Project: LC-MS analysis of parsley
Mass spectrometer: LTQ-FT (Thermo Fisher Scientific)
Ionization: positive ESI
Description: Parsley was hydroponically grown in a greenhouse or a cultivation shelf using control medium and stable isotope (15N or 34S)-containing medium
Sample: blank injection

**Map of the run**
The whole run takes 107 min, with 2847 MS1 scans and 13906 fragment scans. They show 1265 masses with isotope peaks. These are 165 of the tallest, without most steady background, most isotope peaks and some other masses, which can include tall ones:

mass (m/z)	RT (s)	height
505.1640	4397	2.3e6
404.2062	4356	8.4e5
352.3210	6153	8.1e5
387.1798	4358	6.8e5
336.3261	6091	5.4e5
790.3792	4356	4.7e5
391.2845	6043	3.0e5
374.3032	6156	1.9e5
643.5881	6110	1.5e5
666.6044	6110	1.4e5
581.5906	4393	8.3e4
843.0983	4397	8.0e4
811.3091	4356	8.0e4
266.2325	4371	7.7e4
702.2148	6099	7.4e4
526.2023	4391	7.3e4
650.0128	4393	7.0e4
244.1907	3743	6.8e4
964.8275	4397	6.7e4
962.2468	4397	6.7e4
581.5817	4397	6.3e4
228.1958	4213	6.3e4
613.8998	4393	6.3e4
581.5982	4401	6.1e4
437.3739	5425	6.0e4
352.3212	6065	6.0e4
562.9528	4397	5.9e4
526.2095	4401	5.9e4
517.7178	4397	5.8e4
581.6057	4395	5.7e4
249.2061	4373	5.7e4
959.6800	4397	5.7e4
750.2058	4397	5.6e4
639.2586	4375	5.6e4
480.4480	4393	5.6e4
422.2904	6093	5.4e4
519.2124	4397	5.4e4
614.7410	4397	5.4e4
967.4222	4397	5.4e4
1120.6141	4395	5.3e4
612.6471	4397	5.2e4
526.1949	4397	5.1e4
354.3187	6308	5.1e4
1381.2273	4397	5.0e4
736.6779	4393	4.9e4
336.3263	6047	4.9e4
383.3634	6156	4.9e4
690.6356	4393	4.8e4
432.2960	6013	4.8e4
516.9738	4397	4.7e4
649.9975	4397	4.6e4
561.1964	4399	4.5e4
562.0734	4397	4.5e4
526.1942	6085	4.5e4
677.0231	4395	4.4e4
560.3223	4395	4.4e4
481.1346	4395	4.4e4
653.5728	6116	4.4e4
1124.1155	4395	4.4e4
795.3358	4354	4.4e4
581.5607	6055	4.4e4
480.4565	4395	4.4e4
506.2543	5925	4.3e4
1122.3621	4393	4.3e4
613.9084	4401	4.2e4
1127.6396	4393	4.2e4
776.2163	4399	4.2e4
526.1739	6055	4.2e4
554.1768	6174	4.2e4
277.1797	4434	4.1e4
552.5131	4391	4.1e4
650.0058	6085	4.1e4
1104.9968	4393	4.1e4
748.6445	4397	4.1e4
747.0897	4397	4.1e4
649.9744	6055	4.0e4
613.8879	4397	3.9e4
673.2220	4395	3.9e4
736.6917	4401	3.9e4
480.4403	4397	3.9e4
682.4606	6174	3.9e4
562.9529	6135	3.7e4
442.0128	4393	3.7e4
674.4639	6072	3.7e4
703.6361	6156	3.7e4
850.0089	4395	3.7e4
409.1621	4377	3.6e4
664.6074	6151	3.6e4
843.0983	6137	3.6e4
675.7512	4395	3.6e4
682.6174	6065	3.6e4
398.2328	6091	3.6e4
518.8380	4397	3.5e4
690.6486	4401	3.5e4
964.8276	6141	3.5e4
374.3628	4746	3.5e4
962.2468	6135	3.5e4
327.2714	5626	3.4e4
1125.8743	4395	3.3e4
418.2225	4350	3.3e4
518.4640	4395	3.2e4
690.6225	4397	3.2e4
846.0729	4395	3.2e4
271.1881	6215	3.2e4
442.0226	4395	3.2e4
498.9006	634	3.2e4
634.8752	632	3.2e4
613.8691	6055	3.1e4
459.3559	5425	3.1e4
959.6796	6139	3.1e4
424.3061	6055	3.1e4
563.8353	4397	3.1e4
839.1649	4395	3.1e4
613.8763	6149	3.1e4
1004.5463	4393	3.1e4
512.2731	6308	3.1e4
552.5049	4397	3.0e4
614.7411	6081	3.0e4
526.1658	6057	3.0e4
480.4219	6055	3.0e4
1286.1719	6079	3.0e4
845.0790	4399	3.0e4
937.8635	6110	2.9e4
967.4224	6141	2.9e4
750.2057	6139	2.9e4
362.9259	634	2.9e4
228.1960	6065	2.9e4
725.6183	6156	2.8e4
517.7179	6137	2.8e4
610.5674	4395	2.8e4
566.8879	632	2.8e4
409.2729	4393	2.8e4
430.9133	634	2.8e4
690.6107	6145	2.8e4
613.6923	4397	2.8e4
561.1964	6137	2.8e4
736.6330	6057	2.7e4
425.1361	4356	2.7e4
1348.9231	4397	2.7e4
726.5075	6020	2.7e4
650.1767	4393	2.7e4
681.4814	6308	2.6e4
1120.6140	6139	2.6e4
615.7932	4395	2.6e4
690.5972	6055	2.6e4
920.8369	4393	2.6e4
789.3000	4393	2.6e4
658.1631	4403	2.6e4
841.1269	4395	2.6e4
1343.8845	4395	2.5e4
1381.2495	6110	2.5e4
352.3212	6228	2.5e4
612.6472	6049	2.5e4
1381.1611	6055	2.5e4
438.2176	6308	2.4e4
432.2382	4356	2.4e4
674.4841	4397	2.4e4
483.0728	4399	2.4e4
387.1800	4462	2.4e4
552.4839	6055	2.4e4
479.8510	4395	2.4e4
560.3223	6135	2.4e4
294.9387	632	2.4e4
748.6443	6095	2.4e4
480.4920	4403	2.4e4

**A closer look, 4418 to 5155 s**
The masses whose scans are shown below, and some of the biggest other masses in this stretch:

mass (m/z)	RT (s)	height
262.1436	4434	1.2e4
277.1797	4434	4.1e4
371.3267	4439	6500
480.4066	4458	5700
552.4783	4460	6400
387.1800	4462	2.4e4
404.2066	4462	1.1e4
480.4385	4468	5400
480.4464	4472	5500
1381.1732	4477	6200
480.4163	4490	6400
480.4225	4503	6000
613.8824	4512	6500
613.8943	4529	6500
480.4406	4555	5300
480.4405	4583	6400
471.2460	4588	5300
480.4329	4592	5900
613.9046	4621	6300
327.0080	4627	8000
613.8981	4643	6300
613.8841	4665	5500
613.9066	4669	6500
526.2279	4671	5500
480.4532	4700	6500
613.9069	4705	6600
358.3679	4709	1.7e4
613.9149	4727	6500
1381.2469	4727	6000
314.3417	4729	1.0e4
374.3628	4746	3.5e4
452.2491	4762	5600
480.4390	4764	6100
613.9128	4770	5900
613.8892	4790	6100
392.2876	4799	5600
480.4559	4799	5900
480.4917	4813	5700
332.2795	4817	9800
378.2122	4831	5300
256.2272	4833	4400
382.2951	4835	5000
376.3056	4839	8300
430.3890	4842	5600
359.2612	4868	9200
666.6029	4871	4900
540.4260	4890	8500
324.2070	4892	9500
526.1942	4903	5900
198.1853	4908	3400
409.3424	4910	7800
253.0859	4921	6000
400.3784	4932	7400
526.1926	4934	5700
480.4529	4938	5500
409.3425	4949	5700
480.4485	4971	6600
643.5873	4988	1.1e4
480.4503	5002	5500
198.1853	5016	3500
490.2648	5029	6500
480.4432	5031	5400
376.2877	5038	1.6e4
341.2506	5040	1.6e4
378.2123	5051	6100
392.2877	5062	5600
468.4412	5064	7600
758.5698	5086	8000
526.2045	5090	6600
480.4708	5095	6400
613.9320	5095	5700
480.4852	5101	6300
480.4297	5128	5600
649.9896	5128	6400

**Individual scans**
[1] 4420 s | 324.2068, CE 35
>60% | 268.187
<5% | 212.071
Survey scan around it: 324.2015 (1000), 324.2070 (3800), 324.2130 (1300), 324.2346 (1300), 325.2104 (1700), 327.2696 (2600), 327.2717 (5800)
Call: Ion formula probably C20H26N3O+. Some main peaks are unassigned, so the spectrum may be mixed.

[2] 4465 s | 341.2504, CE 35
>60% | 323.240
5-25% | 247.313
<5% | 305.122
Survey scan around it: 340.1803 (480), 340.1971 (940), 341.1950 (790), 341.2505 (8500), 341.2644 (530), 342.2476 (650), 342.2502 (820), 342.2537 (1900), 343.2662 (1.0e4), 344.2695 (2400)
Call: Mass differences fit H2O to 323.240. Candidate ion formulas, none certain: C20H37O2S+, score 0.16. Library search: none.

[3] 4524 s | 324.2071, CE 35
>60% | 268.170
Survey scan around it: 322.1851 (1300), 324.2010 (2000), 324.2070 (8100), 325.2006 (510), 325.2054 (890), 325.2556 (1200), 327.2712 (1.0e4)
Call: Ion formula probably C20H26N3O+. (p = 0.55).
Peaks: m/z 268.170 C18H22NO+ (loss of C2H4N2)

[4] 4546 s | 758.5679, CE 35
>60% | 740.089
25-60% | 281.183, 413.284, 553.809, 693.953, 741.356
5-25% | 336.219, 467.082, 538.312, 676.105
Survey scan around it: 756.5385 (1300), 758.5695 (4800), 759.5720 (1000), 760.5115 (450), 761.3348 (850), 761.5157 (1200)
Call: Ion formula probably C42H81NO8P+. Some main peaks are unassigned, so the spectrum may be mixed.

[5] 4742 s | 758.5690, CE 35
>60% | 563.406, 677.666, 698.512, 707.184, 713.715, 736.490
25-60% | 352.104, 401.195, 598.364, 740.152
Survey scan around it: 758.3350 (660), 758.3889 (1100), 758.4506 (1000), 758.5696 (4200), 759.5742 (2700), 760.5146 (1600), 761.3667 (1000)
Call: Ion formula probably C42H81NO8P+. Some main peaks are unassigned, so the spectrum may be mixed.

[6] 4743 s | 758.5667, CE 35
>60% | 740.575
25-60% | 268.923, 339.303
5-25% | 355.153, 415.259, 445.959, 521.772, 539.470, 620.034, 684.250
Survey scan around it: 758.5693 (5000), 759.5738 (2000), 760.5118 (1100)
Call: Ion formula probably C42H81NO8P+. This scan alone may not settle the call. Some main peaks are unassigned, so the spectrum may be mixed.

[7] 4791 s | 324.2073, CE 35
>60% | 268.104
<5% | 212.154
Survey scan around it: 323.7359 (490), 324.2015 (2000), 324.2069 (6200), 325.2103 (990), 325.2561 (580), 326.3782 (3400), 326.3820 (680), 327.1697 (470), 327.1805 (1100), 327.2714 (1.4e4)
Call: Ion formula probably C20H26N3O+. This scan alone may not settle the call. Some main peaks are unassigned, so the spectrum may be mixed.

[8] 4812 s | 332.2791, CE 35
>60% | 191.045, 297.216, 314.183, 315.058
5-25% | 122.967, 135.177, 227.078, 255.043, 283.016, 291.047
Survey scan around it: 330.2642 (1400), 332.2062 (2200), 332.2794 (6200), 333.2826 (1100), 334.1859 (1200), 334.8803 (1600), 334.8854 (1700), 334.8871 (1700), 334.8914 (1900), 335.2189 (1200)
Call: Ion formula probably C18H38NO4+. Some main peaks are unassigned, so the spectrum may be mixed.

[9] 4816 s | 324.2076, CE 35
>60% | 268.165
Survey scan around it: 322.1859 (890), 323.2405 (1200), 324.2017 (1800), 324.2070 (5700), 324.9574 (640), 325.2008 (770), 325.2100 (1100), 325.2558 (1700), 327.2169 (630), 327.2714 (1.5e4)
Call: Ion formula probably C20H26N3O+. This scan alone may not settle the call. Some main peaks are unassigned, so the spectrum may be mixed.

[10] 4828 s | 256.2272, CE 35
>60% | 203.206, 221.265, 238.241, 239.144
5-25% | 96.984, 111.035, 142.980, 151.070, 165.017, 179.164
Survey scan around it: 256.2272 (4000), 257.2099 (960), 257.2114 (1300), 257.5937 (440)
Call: Ion formula probably C15H30NO2+. Some main peaks are unassigned, so the spectrum may be mixed.

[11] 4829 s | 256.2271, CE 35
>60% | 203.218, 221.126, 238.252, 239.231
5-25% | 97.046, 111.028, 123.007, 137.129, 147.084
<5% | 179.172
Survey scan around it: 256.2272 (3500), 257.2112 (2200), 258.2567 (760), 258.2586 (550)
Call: Ion formula probably C15H30NO2+. Some main peaks are unassigned, so the spectrum may be mixed.

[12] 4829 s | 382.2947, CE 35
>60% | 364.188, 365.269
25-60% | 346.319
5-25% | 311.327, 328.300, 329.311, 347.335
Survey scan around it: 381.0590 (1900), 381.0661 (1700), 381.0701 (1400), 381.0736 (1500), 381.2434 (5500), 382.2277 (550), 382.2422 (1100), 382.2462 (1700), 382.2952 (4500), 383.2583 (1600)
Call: Mass differences fit NH3 to 365.269, HCl to 346.319. Formula: undetermined. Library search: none.

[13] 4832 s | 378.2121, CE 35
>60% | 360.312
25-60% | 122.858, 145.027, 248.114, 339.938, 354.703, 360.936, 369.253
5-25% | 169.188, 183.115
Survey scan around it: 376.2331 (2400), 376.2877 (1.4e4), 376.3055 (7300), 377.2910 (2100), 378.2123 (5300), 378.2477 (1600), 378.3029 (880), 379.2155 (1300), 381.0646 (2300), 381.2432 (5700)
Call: Formula: undetermined. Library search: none.

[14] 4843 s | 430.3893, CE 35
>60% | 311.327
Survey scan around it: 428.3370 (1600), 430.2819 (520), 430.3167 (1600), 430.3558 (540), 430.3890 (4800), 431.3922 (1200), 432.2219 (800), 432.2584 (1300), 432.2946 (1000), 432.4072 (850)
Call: Ion formula probably C25H52NO4+. This scan alone may not settle the call. Some main peaks are unassigned, so the spectrum may be mixed.

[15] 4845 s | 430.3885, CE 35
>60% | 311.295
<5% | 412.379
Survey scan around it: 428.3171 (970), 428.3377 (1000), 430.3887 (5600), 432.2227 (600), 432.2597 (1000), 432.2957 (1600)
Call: The ion is C25H52NO4+. (p = 0.98).
Peaks: m/z 311.295 C20H39O2+ (loss of C5H13NO2)

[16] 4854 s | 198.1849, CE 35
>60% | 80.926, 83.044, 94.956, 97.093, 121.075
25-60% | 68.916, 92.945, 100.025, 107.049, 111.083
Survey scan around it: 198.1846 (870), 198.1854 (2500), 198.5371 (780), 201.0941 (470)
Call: Ion formula probably C12H24NO+. Some main peaks are unassigned, so the spectrum may be mixed.

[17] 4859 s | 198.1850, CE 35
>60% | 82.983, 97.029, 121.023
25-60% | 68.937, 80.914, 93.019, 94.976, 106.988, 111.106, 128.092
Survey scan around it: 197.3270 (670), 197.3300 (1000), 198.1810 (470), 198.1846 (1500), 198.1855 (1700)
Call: Ion formula probably C12H24NO+. Some main peaks are unassigned, so the spectrum may be mixed. The spectrum may be mixed.

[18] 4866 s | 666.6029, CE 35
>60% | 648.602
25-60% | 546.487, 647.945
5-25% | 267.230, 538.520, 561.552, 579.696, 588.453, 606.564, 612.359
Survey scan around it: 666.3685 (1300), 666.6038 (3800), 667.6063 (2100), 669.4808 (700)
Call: Ion formula probably C41H80NO5+.

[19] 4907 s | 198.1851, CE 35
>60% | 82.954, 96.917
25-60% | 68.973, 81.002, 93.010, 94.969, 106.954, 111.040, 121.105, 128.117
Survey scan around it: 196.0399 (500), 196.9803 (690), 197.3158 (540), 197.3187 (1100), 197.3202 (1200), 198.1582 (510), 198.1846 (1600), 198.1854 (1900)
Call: Ion formula probably C12H24NO+. Some main peaks are unassigned, so the spectrum may be mixed. The spectrum may be mixed.

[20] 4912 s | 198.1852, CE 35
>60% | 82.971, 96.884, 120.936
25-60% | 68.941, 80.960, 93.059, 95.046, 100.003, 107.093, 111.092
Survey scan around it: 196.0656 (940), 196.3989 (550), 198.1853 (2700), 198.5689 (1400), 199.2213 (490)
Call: Ion formula probably C12H24NO+. Some main peaks are unassigned, so the spectrum may be mixed.

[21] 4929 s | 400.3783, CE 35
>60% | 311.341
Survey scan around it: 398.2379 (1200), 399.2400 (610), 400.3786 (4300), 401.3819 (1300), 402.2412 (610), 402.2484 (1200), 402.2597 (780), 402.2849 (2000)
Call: Ion formula probably C24H50NO3+.

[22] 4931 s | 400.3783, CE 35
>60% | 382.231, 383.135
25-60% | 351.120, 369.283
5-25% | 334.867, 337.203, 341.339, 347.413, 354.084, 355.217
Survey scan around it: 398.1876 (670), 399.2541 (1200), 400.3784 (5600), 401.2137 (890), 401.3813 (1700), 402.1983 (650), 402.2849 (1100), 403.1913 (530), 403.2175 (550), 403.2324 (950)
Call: Ion formula probably C24H50NO3+. This scan alone may not settle the call. Some main peaks are unassigned, so the spectrum may be mixed.

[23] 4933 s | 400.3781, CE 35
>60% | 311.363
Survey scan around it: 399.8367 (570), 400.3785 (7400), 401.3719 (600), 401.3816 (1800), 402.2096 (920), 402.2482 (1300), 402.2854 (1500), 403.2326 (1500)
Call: Ion formula probably C24H50NO3+. Some main peaks are unassigned, so the spectrum may be mixed.

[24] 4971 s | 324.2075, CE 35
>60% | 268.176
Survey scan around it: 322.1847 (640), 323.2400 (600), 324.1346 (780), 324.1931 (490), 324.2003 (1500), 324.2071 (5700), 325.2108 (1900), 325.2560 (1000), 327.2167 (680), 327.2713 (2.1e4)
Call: Ion formula probably C20H26N3O+. This scan alone may not settle the call. Some main peaks are unassigned, so the spectrum may be mixed.

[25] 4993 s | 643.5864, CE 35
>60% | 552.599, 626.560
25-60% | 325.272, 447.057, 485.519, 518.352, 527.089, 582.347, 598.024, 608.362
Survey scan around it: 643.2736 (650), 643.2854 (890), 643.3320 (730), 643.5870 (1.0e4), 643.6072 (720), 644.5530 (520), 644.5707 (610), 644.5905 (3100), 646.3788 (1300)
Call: Mass differences fit NH3 to 626.560. Formula: undetermined. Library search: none.

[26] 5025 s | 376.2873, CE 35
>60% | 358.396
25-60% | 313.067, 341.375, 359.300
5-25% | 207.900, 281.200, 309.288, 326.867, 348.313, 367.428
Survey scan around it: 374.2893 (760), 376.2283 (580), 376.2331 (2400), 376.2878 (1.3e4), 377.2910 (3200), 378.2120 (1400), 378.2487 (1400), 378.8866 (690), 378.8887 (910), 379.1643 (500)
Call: Formula: undetermined. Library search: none.

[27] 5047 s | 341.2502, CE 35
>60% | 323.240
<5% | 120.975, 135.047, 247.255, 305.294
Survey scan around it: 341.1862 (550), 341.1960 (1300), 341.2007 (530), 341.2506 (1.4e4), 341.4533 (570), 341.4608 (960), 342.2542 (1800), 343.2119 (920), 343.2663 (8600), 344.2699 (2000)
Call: Mass differences fit H2O to 323.240. Candidate ion formulas, none certain: C20H37O2S+, score 0.38. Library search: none.

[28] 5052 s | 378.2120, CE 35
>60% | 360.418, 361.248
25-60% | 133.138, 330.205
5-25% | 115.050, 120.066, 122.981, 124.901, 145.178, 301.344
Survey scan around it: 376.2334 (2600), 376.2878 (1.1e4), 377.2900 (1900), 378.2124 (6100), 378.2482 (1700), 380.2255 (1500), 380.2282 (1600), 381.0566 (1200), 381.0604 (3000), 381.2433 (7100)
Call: Formula: undetermined. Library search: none.

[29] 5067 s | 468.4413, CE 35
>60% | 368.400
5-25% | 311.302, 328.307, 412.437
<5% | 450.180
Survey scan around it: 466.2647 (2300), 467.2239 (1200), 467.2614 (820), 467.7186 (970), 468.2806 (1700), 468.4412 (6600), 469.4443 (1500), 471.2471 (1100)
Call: Candidate ion formulas, none certain: C29H58NO3+, score 0.34. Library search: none.

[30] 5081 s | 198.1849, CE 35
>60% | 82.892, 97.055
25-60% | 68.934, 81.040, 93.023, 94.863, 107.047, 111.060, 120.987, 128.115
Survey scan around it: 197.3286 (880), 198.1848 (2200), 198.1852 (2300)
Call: Ion formula probably C12H24NO+. Some main peaks are unassigned, so the spectrum may be mixed.

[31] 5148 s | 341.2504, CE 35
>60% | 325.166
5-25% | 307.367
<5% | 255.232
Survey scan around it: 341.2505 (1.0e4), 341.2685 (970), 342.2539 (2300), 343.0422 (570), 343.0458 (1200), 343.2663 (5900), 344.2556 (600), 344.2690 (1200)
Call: Ion formula probably C20H37O2S+. This scan alone may not settle the call. Some main peaks are unassigned, so the spectrum may be mixed.

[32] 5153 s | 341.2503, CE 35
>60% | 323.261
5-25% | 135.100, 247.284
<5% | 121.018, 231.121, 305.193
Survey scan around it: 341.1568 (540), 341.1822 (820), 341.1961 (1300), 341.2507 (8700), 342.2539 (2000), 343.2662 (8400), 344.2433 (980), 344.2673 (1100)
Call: Ion formula probably C20H37O2S+. This scan alone may not settle the call. Some main peaks are unassigned, so the spectrum may be mixed.

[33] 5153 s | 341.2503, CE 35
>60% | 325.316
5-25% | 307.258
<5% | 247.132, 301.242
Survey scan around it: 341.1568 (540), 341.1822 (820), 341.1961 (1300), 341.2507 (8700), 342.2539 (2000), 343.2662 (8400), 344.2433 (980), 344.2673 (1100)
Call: Ion formula probably C20H37O2S+. This scan alone may not settle the call. Some main peaks are unassigned, so the spectrum may be mixed.

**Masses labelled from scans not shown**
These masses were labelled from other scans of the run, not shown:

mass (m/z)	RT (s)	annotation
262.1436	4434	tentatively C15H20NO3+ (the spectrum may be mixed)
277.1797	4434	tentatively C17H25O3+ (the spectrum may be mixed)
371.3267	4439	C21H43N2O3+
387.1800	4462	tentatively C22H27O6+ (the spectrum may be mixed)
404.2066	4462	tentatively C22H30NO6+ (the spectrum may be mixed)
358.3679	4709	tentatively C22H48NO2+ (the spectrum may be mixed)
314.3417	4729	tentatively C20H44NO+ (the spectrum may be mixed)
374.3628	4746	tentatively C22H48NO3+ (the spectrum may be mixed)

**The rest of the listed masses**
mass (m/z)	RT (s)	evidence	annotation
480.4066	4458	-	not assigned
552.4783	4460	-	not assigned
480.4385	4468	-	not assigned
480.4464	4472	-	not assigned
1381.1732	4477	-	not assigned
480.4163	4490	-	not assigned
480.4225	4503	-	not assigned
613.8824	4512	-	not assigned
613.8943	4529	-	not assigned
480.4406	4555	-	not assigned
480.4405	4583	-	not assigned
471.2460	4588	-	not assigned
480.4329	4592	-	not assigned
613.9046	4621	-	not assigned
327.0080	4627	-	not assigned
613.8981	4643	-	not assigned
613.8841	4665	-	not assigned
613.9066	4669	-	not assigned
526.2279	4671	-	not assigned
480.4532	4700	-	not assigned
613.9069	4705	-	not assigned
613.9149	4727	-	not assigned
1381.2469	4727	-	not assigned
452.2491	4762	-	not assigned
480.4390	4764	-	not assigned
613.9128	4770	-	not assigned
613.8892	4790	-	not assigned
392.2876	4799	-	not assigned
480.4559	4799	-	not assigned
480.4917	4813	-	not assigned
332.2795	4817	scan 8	tentatively C18H38NO4+ (the spectrum may be mixed)
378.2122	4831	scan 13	not assigned
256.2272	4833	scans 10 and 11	tentatively C15H30NO2+ (the spectrum may be mixed)
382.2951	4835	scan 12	not assigned
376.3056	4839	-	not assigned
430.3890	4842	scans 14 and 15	tentatively C25H52NO4+ (the spectrum may be mixed)
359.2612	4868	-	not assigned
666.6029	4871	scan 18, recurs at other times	tentatively C41H80NO5+ (perhaps background, or a peak's tail)
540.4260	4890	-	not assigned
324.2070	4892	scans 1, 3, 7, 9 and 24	tentatively C20H26N3O+ (the spectrum may be mixed)
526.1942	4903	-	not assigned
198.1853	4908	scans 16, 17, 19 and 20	tentatively C12H24NO+ (the spectrum may be mixed)
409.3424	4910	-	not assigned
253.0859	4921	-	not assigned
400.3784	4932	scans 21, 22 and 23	tentatively C24H50NO3+
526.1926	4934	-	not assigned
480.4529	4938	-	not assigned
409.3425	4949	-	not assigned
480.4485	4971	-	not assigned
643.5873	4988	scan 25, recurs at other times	not assigned (perhaps background, or a peak's tail)
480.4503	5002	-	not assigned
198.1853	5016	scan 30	tentatively C12H24NO+ (the spectrum may be mixed)
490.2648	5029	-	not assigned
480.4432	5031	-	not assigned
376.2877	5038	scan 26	not assigned
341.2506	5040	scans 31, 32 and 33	tentatively C20H37O2S+ (the spectrum may be mixed)
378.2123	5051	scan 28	not assigned
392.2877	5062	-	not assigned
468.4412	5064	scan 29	not assigned
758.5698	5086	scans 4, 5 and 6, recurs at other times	tentatively C42H81NO8P+ (the spectrum may be mixed) (perhaps background, or a peak's tail)
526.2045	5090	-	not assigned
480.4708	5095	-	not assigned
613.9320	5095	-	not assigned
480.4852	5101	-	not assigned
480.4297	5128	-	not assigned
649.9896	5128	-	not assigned